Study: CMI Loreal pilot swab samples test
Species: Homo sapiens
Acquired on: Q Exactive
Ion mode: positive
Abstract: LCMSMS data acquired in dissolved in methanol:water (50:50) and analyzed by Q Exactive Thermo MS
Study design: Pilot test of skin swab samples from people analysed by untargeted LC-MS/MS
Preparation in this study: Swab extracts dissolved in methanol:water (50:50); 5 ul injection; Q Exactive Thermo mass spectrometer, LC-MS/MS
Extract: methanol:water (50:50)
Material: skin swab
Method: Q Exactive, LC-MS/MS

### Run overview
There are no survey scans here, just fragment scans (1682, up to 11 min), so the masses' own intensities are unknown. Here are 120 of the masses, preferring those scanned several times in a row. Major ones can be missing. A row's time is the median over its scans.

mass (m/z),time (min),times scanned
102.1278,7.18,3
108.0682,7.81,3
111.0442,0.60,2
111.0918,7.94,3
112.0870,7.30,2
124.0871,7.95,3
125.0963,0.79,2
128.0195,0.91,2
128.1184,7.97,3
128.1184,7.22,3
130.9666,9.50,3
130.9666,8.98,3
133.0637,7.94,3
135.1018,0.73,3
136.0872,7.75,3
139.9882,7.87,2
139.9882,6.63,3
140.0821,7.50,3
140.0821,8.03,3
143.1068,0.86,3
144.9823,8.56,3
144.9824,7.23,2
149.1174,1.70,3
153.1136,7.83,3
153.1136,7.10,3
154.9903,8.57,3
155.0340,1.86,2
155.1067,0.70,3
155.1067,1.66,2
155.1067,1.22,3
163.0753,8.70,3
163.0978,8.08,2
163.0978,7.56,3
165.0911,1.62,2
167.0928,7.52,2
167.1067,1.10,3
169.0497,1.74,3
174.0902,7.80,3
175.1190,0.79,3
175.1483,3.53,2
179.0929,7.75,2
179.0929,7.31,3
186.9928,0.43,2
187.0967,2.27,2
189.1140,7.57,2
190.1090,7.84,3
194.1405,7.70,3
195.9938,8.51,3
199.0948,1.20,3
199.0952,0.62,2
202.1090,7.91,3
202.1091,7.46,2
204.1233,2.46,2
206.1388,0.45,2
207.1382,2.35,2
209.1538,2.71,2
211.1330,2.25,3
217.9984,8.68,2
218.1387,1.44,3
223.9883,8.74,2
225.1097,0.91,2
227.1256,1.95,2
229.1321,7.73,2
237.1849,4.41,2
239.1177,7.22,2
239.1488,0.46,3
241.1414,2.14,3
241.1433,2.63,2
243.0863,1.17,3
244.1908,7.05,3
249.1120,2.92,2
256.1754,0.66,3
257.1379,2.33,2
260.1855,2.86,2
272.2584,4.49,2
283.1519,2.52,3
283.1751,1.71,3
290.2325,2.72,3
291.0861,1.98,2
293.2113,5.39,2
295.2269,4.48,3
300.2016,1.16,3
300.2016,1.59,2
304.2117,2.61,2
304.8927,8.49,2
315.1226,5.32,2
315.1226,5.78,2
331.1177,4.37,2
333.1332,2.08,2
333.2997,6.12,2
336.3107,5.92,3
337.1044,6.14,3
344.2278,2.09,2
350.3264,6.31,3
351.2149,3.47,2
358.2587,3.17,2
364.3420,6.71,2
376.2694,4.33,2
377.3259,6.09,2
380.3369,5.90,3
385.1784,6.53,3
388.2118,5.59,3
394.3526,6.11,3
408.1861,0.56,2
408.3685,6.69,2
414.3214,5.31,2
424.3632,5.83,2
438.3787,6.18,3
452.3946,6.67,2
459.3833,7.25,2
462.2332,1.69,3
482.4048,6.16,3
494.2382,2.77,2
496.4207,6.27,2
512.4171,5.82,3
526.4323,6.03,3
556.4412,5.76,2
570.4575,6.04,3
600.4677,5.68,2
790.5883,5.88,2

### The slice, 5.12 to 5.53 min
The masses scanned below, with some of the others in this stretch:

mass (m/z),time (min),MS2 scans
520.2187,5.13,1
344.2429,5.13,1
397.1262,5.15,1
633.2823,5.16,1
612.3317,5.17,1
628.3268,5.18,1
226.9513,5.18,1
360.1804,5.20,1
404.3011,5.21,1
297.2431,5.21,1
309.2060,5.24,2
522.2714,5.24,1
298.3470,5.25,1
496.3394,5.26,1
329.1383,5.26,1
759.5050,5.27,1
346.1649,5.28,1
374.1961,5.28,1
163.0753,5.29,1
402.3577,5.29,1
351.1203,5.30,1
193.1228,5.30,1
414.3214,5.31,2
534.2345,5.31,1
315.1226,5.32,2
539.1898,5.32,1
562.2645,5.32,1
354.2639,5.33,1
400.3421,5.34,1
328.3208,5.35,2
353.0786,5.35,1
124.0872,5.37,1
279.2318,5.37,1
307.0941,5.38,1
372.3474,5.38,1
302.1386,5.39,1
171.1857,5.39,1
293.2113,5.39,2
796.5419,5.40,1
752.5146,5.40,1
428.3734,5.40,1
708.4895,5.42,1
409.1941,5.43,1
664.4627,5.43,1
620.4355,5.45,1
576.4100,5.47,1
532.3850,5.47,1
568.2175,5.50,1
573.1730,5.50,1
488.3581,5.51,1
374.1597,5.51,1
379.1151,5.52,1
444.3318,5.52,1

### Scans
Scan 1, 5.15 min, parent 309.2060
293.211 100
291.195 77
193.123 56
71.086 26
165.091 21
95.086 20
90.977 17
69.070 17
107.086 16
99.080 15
Ion formula C18H29O4+; adduct and structure open. Another ion of the same compound would help confirm this.
Assigned peaks:
  m/z 291.195 C18H27O3+ (H2O lost)
  m/z 193.123 C12H17O2+ (C6H12O2 lost)
  m/z 165.091 C10H13O2+ (C8H16O2 lost)
  m/z 107.086 C8H11+
  m/z 99.080 C6H11O+
  m/z 95.086 C7H11+
  m/z 71.086 C5H11+
  m/z 69.070 C5H9+

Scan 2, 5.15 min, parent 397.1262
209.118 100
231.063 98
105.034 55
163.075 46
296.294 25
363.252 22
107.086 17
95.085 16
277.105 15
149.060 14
Ion formula probably C20H22NaO7+. A better scan would help confirm this.
Assigned peaks:
  m/z 277.105 C13H18NaO5+ (C7H4O2 lost)
  m/z 231.063 C11H12NaO4+ (C9H10O3 lost)
  m/z 209.118 C12H17O3+ (C8H5NaO4 lost)
  m/z 163.075 C10H11O2+
  m/z 149.060 C9H9O2+
  m/z 107.086 C8H11+
  m/z 105.034 C7H5O+
  m/z 95.085 C7H11+

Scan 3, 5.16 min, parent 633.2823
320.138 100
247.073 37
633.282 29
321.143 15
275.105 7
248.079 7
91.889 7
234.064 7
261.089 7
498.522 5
Likely formula C38H42O7 ([M+Na]+, ion C38H42NaO7+). Another ion of the same compound would help confirm this.
Assigned peaks:
  m/z 633.282 precursor
  m/z 320.138 C19H21NaO3+•
  m/z 275.105 C17H16NaO2+
  m/z 261.089 C16H14NaO2+
  m/z 247.073 C15H12NaO2+

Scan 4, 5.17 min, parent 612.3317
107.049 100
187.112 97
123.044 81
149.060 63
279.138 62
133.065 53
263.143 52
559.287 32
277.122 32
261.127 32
Likely formula C38H42O6 ([M+NH4]+, ion C38H46NO6+).
Assigned peaks:
  m/z 279.138 C19H19O2+
  m/z 277.122 C19H17O2+
  m/z 263.143 C19H19O+
  m/z 261.127 C19H17O+
  m/z 187.112 C13H15O+
  m/z 149.060 C9H9O2+
  m/z 133.065 C9H9O+
  m/z 123.044 C7H7O2+
  m/z 107.049 C7H7O+

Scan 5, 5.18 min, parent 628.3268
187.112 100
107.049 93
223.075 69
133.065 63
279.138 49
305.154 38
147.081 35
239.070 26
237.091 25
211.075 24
Appears at about the same time as scan 3, and together they fit one molecule, C38H42O7, as [M+Na]+ there and [M+NH4]+ here. So this ion is probably C38H46NO7+.
Assigned peaks:
  m/z 305.154 C21H21O2+
  m/z 279.138 C19H19O2+
  m/z 239.070 C15H11O3+
  m/z 237.091 C16H13O2+
  m/z 223.075 C15H11O2+
  m/z 211.075 C14H11O2+
  m/z 187.112 C13H15O+
  m/z 147.081 C10H11O+
  m/z 133.065 C9H9O+
  m/z 107.049 C7H7O+
Structure candidates for C38H42O7 [M+NH4]+, most likely first:
  0.11 Oc1ccc(C=CC(C(O)CCCc2ccc(O)cc2)C2C(O)CC(CCc3ccc(O)cc3)OC2c2ccc(O)cc2)cc1
  0.89 not listed

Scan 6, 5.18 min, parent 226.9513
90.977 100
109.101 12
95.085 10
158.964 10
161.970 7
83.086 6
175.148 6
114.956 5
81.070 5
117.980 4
Reads as salt cluster ion.

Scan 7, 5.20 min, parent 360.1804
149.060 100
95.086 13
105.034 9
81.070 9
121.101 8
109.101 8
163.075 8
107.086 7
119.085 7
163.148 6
Ion formula probably C20H26NO5+.
Assigned peaks:
  m/z 163.148 C12H19+ (C8H7NO5 lost)
  m/z 163.075 C10H11O2+ (C10H15NO3 lost)
  m/z 149.060 C9H9O2+
  m/z 121.101 C9H13+
  m/z 119.085 C9H11+
  m/z 109.101 C8H13+
  m/z 107.086 C8H11+
  m/z 105.034 C7H5O+
  m/z 95.086 C7H11+
  m/z 81.070 C6H9+

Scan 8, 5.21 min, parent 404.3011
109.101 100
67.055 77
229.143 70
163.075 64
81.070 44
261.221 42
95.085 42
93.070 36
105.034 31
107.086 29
Likely formula C21H38O6 ([M+NH4]+, ion C21H42NO6+).
Assigned peaks:
  m/z 261.221 C18H29O+
  m/z 229.143 C12H21O4+ (C9H21NO2 lost)
  m/z 163.075 C10H11O2+
  m/z 109.101 C8H13+
  m/z 107.086 C8H11+
  m/z 105.034 C7H5O+
  m/z 95.085 C7H11+
  m/z 93.070 C7H9+
  m/z 81.070 C6H9+
  m/z 67.055 C5H7+

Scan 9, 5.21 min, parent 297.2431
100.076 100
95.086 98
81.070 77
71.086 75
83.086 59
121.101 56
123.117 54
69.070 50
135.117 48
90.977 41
Ion formula C18H33O3+; adduct and structure open.
Assigned peaks:
  m/z 135.117 C10H15+ (C8H18O3 lost)
  m/z 123.117 C9H15+ (C9H18O3 lost)
  m/z 121.101 C9H13+ (C9H20O3 lost)
  m/z 95.086 C7H11+
  m/z 83.086 C6H11+
  m/z 81.070 C6H9+
  m/z 71.086 C5H11+
  m/z 69.070 C5H9+

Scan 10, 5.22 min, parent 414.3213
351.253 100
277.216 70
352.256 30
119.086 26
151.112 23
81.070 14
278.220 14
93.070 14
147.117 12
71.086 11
Likely formula C23H40O5 ([M+NH4]+, ion C23H44NO5+).
Assigned peaks:
  m/z 351.253 C21H35O4+
  m/z 151.112 C10H15O+
  m/z 147.117 C11H15+
  m/z 119.086 C9H11+
  m/z 93.070 C7H9+
  m/z 81.070 C6H9+
  m/z 71.086 C5H11+

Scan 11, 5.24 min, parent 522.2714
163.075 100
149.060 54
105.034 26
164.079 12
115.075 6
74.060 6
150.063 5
Small ions: 115.075 C6H11O2+, 74.060 C3H8NO+. Formula: undetermined. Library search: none.

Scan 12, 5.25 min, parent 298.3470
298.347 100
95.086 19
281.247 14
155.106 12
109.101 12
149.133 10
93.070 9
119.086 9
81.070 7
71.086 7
Small ions: 95.086 C7H11+, 93.070 C7H9+, 81.070 C6H9+, 71.086 C5H11+. Formula: undetermined. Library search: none.

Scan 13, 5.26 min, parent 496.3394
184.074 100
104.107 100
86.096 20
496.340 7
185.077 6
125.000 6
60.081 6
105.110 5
Level 3: LPC 16:0 | C24H50NO7P | [M+H]+.
Assigned peaks:
  m/z 496.340 precursor
  m/z 184.074 C5H15NO4P+
  m/z 125.000 C2H6O4P+
  m/z 104.107 C5H14NO+
  m/z 86.096 C5H12N+
  m/z 60.081 C3H10N+

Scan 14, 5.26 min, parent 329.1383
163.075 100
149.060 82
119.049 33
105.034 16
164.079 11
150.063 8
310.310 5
Tentatively 2-(2-benzoyloxyethoxy)ethyl 4-methylbenzoate, Cc1ccc(C(=O)OCCOCCOC(=O)c2ccccc2)cc1 (C19H20O5, [M+H]+). Class: Benzene and substituted derivatives.
Assigned peaks:
  m/z 163.075 C10H11O2+ (C9H10O3 lost)
  m/z 149.060 C9H9O2+ (C10H12O3 lost)
  m/z 119.049 C8H7O+
  m/z 105.034 C7H5O+
Structure candidates for C19H20O5 [M+H]+, most likely first:
  0.62 2-(2-benzoyloxyethoxy)ethyl 4-methylbenzoate, Cc1ccc(C(=O)OCCOCCOC(=O)c2ccccc2)cc1
  0.38 not listed

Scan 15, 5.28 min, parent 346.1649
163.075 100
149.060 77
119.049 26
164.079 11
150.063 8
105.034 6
Elutes with scan 14, and together they fit one molecule, C19H20O5, as [M+H]+ there and [M+NH4]+ here. [M+NH4]+ of C19H20O5; a weak lead is 2-(2-benzoyloxyethoxy)ethyl 4-methylbenzoate, Cc1ccc(C(=O)OCCOCCOC(=O)c2ccccc2)cc1 or something close to it.
Assigned peaks:
  m/z 163.075 C10H11O2+ (C9H13NO3 lost)
  m/z 149.060 C9H9O2+ (C10H15NO3 lost)
  m/z 119.049 C8H7O+
  m/z 105.034 C7H5O+
Structure candidates for C19H20O5 [M+NH4]+, most likely first:
  0.39 2-(2-benzoyloxyethoxy)ethyl 4-methylbenzoate, Cc1ccc(C(=O)OCCOCCOC(=O)c2ccccc2)cc1
  0.04 Cc1cccc(C(=O)OCCOCCOC(=O)c2ccccc2)c1 (in silico)
  0.57 not listed

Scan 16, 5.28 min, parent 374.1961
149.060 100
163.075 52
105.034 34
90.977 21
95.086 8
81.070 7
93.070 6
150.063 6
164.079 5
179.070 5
Likely formula C21H24O5 ([M+NH4]+, ion C21H28NO5+). Class: Benzene and substituted derivatives.
Assigned peaks:
  m/z 179.070 C10H11O3+ (C11H17NO2 lost)
  m/z 163.075 C10H11O2+
  m/z 149.060 C9H9O2+
  m/z 105.034 C7H5O+
  m/z 95.086 C7H11+
  m/z 93.070 C7H9+
  m/z 81.070 C6H9+

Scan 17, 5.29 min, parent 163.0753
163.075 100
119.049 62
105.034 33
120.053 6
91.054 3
Ion formula C10H11O2+; adduct and structure open.
Assigned peaks:
  m/z 163.075 precursor
  m/z 119.049 C8H7O+ (C2H4O lost)
  m/z 105.034 C7H5O+ (C3H6O lost)
  m/z 91.054 C7H7+ (C3H4O2 lost)

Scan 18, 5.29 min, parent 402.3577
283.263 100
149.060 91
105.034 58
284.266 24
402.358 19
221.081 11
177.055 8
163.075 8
[M]+ of C23H48NO4; a weak lead is 2-hexadecanoyloxyethyl-bis(2-hydroxyethyl)-methylazanium, CCCCCCCCCCCCCCCC(=O)OCC[N+](C)(CCO)CCO or something close to it. A better scan would help confirm this.
Assigned peaks:
  m/z 402.358 precursor
  m/z 283.263 C18H35O2+ (C5H13NO2 lost)
  m/z 105.034 C7H5O+

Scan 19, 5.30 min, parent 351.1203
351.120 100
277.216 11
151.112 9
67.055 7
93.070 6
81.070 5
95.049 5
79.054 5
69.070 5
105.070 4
Appears at about the same time as scan 14, and the two masses fit one molecule, C19H20O5, as [M+H]+ there and [M+Na]+ here. The ion is then C19H20NaO5+.
Assigned peaks:
  m/z 351.120 precursor
  m/z 151.112 C10H15O+
  m/z 105.070 C8H9+
  m/z 95.049 C6H7O+
  m/z 93.070 C7H9+
  m/z 81.070 C6H9+
  m/z 79.054 C6H7+
  m/z 69.070 C5H9+
  m/z 67.055 C5H7+

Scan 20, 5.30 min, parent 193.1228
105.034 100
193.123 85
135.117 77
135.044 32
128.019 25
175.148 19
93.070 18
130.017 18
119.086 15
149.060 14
Likely formula C12H16O2 ([M+H]+, ion C12H17O2+).
Assigned peaks:
  m/z 193.123 precursor
  m/z 149.060 C9H9O2+ (C3H8 lost)
  m/z 135.117 C10H15+ (C2H2O2 lost)
  m/z 135.044 C8H7O2+ (C4H10 lost)
  m/z 119.086 C9H11+ (C3H6O2 lost)
  m/z 105.034 C7H5O+ (C5H12O lost)
  m/z 93.070 C7H9+ (C5H8O2 lost)

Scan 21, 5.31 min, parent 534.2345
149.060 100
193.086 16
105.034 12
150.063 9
Likely formula C27H32O10 ([M+NH4]+, ion C27H36NO10+).
Assigned peaks:
  m/z 193.086 C11H13O3+
  m/z 149.060 C9H9O2+
  m/z 105.034 C7H5O+
Structure candidates for C27H32O10 [M+NH4]+, most likely first:
  0.20 O=C(CCCC(=O)OCCOCCOC(=O)c1ccccc1)OCCOCCOC(=O)c1ccccc1 (in silico)
  0.80 not listed

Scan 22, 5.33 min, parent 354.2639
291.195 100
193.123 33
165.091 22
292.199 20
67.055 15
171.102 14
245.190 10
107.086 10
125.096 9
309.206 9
Likely formula C20H32O4 ([M+NH4]+, ion C20H36NO4+). Class: Fatty Acyls.
Assigned peaks:
  m/z 309.206 C18H29O4+ (C2H7N lost)
  m/z 291.195 C18H27O3+
  m/z 245.190 C17H25O+
  m/z 193.123 C12H17O2+ (C8H19NO2 lost)
  m/z 171.102 C9H15O3+ (C11H21NO lost)
  m/z 165.091 C10H13O2+ (C10H23NO2 lost)
  m/z 125.096 C8H13O+
  m/z 107.086 C8H11+
  m/z 67.055 C5H7+
Structure candidates for C20H32O4 [M+NH4]+, most likely first:
  0.11 CCCCCc1ccc(C(=O)CCCCCCCC(=O)OCC)o1 (in silico)
  0.89 not listed

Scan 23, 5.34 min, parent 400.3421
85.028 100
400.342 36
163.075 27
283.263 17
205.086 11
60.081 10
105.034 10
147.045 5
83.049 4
CAR 16:0, C23H45NO4, [M+H]+; acylcarnitine by its class-specific fragments.
Assigned peaks:
  m/z 400.342 precursor
  m/z 283.263 C18H35O2+ (C5H11NO2 lost)
  m/z 163.075 C10H11O2+
  m/z 105.034 C7H5O+
  m/z 85.028 C4H5O2+
  m/z 83.049 C5H7O+
  m/z 60.081 C3H10N+

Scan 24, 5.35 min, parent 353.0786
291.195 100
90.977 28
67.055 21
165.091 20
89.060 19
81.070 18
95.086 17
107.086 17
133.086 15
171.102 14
Ion formula probably C18H18KO5+. Another ion of the same compound would help confirm this.
Assigned peaks:
  m/z 165.091 C10H13O2+ (C8H5KO3 lost)
  m/z 107.086 C8H11+
  m/z 95.086 C7H11+
  m/z 81.070 C6H9+
  m/z 67.055 C5H7+

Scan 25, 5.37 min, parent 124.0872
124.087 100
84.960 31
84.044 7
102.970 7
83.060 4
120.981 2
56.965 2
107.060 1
Ion formula probably C6H10N3+. This spectrum alone may not be enough to confirm it.

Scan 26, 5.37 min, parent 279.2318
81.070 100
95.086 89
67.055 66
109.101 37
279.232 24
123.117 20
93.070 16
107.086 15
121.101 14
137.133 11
Ion formula C18H31O2+; adduct and structure open.
Assigned peaks:
  m/z 279.232 precursor
  m/z 137.133 C10H17+ (C8H14O2 lost)
  m/z 123.117 C9H15+ (C9H16O2 lost)
  m/z 121.101 C9H13+ (C9H18O2 lost)
  m/z 109.101 C8H13+ (C10H18O2 lost)
  m/z 107.086 C8H11+ (C10H20O2 lost)
  m/z 95.086 C7H11+ (C11H20O2 lost)
  m/z 93.070 C7H9+ (C11H22O2 lost)
  m/z 81.070 C6H9+ (C12H22O2 lost)
  m/z 67.055 C5H7+

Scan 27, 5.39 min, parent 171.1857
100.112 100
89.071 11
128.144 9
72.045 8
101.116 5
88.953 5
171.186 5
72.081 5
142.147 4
Likely formula C10H22N2 ([M+H]+, ion C10H23N2+).
Assigned peaks:
  m/z 171.186 precursor
  m/z 128.144 C8H18N+ (C2H5N lost)
  m/z 100.112 C6H14N+ (C4H9N lost)
  m/z 72.081 C4H10N+ (C6H13N lost)

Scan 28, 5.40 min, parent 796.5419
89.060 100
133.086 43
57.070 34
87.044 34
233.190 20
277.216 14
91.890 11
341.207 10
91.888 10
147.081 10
Likely formula C40H74O14 ([M+NH4]+, ion C40H78NO14+).
Assigned peaks:
  m/z 277.216 C18H29O2+
  m/z 233.190 C16H25O+
  m/z 147.081 C10H11O+
  m/z 133.086 C6H13O3+
  m/z 89.060 C4H9O2+
  m/z 87.044 C4H7O2+
  m/z 57.070 C4H9+
Structure candidates for C40H74O14 [M+NH4]+, most likely first:
  0.48 Triton X-100.13, CC(C)(C)CC(C)(C)c1ccc(OCCOCCOCCOCCOCCOCCOCCOCCOCCOCCOCCOCCOCCO)cc1
  0.15 CCCCCCCCc1ccc(OCCOCCOCCOCCOCCOCCOCCOCCOCCOCCOCCOCCOCCO)cc1
  0.37 not listed

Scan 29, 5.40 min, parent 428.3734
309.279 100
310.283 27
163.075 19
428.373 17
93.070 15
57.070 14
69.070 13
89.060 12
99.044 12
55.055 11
Ion formula C25H50NO4+; adduct and structure open.
Assigned peaks:
  m/z 428.373 precursor
  m/z 309.279 C20H37O2+ (C5H13NO2 lost)
  m/z 163.075 C10H11O2+
  m/z 99.044 C5H7O2+
  m/z 93.070 C7H9+
  m/z 69.070 C5H9+
  m/z 57.070 C4H9+
  m/z 55.055 C4H7+

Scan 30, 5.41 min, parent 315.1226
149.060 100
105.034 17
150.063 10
Tentatively Diethylene glycol dibenzoate, O=C(OCCOCCOC(=O)c1ccccc1)c1ccccc1 (C18H18O5, [M+H]+).
Assigned peaks:
  m/z 149.060 C9H9O2+ (C9H10O3 lost)
  m/z 105.034 C7H5O+
Structure candidates for C18H18O5 [M+H]+, most likely first:
  0.56 Diethylene glycol dibenzoate, O=C(OCCOCCOC(=O)c1ccccc1)c1ccccc1
  0.44 not listed

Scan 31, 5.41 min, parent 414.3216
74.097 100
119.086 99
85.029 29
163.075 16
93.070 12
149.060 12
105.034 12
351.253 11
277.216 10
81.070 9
Ion formula probably C23H44NO5+.
Assigned peaks:
  m/z 351.253 C21H35O4+
  m/z 163.075 C10H11O2+
  m/z 149.060 C9H9O2+
  m/z 119.086 C9H11+
  m/z 105.034 C7H5O+
  m/z 93.070 C7H9+
  m/z 85.029 C4H5O2+
  m/z 81.070 C6H9+
  m/z 74.097 C4H12N+

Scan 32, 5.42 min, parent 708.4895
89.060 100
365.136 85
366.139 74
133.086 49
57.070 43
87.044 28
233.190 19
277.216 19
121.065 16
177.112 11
Ion formula C36H70NO12+; adduct and structure open.
Assigned peaks:
  m/z 366.139 C14H24NO10+
  m/z 277.216 C18H29O2+
  m/z 233.190 C16H25O+
  m/z 177.112 C8H17O4+
  m/z 133.086 C6H13O3+
  m/z 121.065 C8H9O+
  m/z 89.060 C4H9O2+
  m/z 87.044 C4H7O2+
  m/z 57.070 C4H9+

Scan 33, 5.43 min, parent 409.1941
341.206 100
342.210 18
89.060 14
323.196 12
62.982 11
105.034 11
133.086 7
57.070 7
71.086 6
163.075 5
Small ions: 133.086 C6H13O3+, 89.060 C4H9O2+, 71.086 C5H11+, 57.070 C4H9+. Formula: undetermined. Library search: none.

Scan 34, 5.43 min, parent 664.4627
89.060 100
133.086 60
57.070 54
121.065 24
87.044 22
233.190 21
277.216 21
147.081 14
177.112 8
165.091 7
Likely formula C34H62O11 ([M+NH4]+, ion C34H66NO11+).
Assigned peaks:
  m/z 277.216 C18H29O2+
  m/z 233.190 C16H25O+
  m/z 177.112 C8H17O4+
  m/z 165.091 C10H13O2+
  m/z 147.081 C10H11O+
  m/z 133.086 C6H13O3+
  m/z 121.065 C8H9O+
  m/z 89.060 C4H9O2+
  m/z 87.044 C4H7O2+
  m/z 57.070 C4H9+
Structure candidates for C34H62O11 [M+NH4]+, most likely first:
  0.48 Oxtoxynol-10, CC(C)(C)CC(C)(C)c1ccc(OCCOCCOCCOCCOCCOCCOCCOCCOCCOCCO)cc1
  0.10 CCCCCCCCc1ccc(OCCOCCOCCOCCOCCOCCOCCOCCOCCOCCO)cc1
  0.42 not listed

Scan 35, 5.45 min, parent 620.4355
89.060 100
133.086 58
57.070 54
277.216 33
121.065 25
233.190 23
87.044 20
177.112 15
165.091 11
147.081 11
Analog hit: Nonoxynol-9 | CCCCCCCCCc1ccc(OCCOCCOCCOCCOCCOCCOCCOCCOCCO)cc1 | [M+NH4]+ | delta -14.0157 | -CH2. (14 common, 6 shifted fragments) Formula C32H58O10, [M+NH4]+. Likely change: one CH2 fewer (demethylated form or lower homolog). The scaffold is a hypothesis.
Assigned peaks:
  m/z 277.216 C18H29O2+
  m/z 233.190 C16H25O+
  m/z 177.112 C8H17O4+
  m/z 165.091 C10H13O2+
  m/z 147.081 C10H11O+
  m/z 133.086 C6H13O3+
  m/z 121.065 C8H9O+
  m/z 89.060 C4H9O2+
  m/z 87.044 C4H7O2+
  m/z 57.070 C4H9+

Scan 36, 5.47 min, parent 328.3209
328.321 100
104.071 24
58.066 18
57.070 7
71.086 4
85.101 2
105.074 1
Likely carboxymethyl-hexadecyl-dimethylazanium, CCCCCCCCCCCCCCCC[N+](C)(C)CC(=O)[O-] or a close isomer (C20H41NO2, [M+H]+). Class: Carboxylic acids and derivatives.
Assigned peaks:
  m/z 328.321 precursor
  m/z 104.071 C4H10NO2+
  m/z 85.101 C6H13+
  m/z 71.086 C5H11+
  m/z 58.066 C3H8N+
  m/z 57.070 C4H9+

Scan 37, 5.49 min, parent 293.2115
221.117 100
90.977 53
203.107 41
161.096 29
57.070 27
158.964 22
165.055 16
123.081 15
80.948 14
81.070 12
Ion formula C18H29O3+; adduct and structure open. A better scan would help confirm this.
Assigned peaks:
  m/z 221.117 C13H17O3+ (C5H12 lost)
  m/z 165.055 C9H9O3+ (C9H20 lost)
  m/z 161.096 C11H13O+ (C7H16O2 lost)
  m/z 123.081 C8H11O+ (C10H18O2 lost)
  m/z 81.070 C6H9+
  m/z 57.070 C4H9+

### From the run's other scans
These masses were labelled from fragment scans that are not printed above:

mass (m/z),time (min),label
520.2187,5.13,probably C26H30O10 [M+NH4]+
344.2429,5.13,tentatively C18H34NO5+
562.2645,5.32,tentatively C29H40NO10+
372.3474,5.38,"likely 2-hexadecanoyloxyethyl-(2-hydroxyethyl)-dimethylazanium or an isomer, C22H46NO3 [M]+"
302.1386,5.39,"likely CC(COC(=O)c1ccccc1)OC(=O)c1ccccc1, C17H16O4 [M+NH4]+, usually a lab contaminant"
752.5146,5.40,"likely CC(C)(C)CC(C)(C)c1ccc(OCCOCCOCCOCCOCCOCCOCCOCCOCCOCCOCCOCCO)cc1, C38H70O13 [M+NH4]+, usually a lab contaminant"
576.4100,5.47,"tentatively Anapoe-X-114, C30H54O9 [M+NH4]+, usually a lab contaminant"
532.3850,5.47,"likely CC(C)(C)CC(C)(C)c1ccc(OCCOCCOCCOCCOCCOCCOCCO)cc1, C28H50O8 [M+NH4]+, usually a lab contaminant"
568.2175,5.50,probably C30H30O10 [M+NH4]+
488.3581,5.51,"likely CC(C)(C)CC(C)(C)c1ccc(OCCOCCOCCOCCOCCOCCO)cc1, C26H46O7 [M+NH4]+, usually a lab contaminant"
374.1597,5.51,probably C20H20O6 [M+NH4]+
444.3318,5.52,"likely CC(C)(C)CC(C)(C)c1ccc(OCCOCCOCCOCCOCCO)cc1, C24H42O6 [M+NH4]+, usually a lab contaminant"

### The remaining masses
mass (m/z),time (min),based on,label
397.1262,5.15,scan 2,tentatively C20H22NaO7+
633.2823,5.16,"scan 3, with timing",probably [M+Na]+ of the molecule that gives 628.3268 (C38H42O7)
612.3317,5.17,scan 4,probably C38H42O6 [M+NH4]+
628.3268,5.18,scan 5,probably C38H42O7 [M+NH4]+
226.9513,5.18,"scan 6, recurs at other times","probably a salt cluster ion (perhaps background, or a peak's tail)"
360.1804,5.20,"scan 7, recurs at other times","tentatively C20H26NO5+ (perhaps background, or a peak's tail)"
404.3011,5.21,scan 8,probably C21H38O6 [M+NH4]+
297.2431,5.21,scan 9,C18H33O3+
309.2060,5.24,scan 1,probably C18H29O4+
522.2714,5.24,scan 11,no label
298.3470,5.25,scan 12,no label
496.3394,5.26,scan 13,"LPC 16:0, C24H50NO7P [M+H]+"
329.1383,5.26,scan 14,"tentatively 2-(2-benzoyloxyethoxy)ethyl 4-methylbenzoate, C19H20O5 [M+H]+, usually a lab contaminant"
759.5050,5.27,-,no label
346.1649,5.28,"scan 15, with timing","probably [M+NH4]+ of the molecule that gives 329.1383 (tentatively 2-(2-benzoyloxyethoxy)ethyl 4-methylbenzoate), usually a lab contaminant"
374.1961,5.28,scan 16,probably C21H24O5 [M+NH4]+
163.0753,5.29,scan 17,C10H11O2+
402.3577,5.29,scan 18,"tentatively 2-hexadecanoyloxyethyl-bis(2-hydroxyethyl)-methylazanium or an isomer, C23H48NO4 [M]+, usually a lab contaminant"
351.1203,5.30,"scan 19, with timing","probably [M+Na]+ of the molecule that gives 329.1383 (tentatively 2-(2-benzoyloxyethoxy)ethyl 4-methylbenzoate), usually a lab contaminant"
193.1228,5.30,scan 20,probably C12H16O2 [M+H]+
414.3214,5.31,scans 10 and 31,probably C23H40O5 [M+NH4]+
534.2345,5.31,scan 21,probably C27H32O10 [M+NH4]+
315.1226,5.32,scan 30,"tentatively Diethylene glycol dibenzoate, C18H18O5 [M+H]+, usually a lab contaminant"
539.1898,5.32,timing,probably [M+Na]+ of the molecule that gives 534.2345 (C27H32O10)
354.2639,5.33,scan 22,probably C20H32O4 [M+NH4]+
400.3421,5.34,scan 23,"CAR 16:0, C23H45NO4 [M+H]+"
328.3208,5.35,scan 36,"likely carboxymethyl-hexadecyl-dimethylazanium or an isomer, C20H41NO2 [M+H]+, usually a lab contaminant"
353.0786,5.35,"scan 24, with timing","probably [M+K]+ of the molecule that gives 315.1226 (tentatively Diethylene glycol dibenzoate), usually a lab contaminant"
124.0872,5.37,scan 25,tentatively C6H10N3+
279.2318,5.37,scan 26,C18H31O2+
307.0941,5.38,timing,"probably [M+Na]+ of the molecule that gives 302.1386 (likely CC(COC(=O)c1ccccc1)OC(=O)c1ccccc1), usually a lab contaminant"
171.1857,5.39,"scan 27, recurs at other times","probably C10H22N2 [M+H]+ (perhaps background, or a peak's tail)"
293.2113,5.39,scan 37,probably C18H29O3+
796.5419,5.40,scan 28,"probably C40H74O14 [M+NH4]+, in a PEG-type series, so probably a contaminant"
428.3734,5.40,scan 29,C25H50NO4+
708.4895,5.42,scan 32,"C36H70NO12+, in a PEG-type series, so probably a contaminant"
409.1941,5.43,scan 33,no label
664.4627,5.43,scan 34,"probably C34H62O11 [M+NH4]+, in a PEG-type series, so probably a contaminant"
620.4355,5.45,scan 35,"probably C32H58O10 [M+NH4]+, in a PEG-type series, so probably a contaminant"
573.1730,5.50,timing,probably [M+Na]+ of the molecule that gives 568.2175 (C30H30O10)
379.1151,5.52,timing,probably [M+Na]+ of the molecule that gives 374.1597 (C20H20O6)

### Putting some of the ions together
- At 5.18 min, 2 masses probably come from one molecule, C38H42O7: 628.3268 [M+NH4]+ and 633.2823 [M+Na]+.
- At 5.26 min, 3 masses probably come from one molecule, tentatively 2-(2-benzoyloxyethoxy)ethyl 4-methylbenzoate (C19H20O5), usually a lab contaminant: 329.1383 [M+H]+, 351.1203 [M+Na]+ and 346.1649 [M+NH4]+.
- At 5.31 min, 2 masses probably come from one molecule, C27H32O10: 534.2345 [M+NH4]+ and 539.1898 [M+Na]+.
- At 5.32 min, 2 masses probably come from one molecule, tentatively Diethylene glycol dibenzoate (C18H18O5), usually a lab contaminant: 315.1226 [M+H]+ and 353.0786 [M+K]+.
- At 5.39 min, 2 masses probably come from one molecule, likely CC(COC(=O)c1ccccc1)OC(=O)c1ccccc1 (C17H16O4), usually a lab contaminant: 302.1386 [M+NH4]+ and 307.0941 [M+Na]+.
- At 5.50 min, 2 masses probably come from one molecule, C30H30O10: 568.2175 [M+NH4]+ and 573.1730 [M+Na]+.
- At 5.51 min, 2 masses probably come from one molecule, C20H20O6: 374.1597 [M+NH4]+ and 379.1151 [M+Na]+.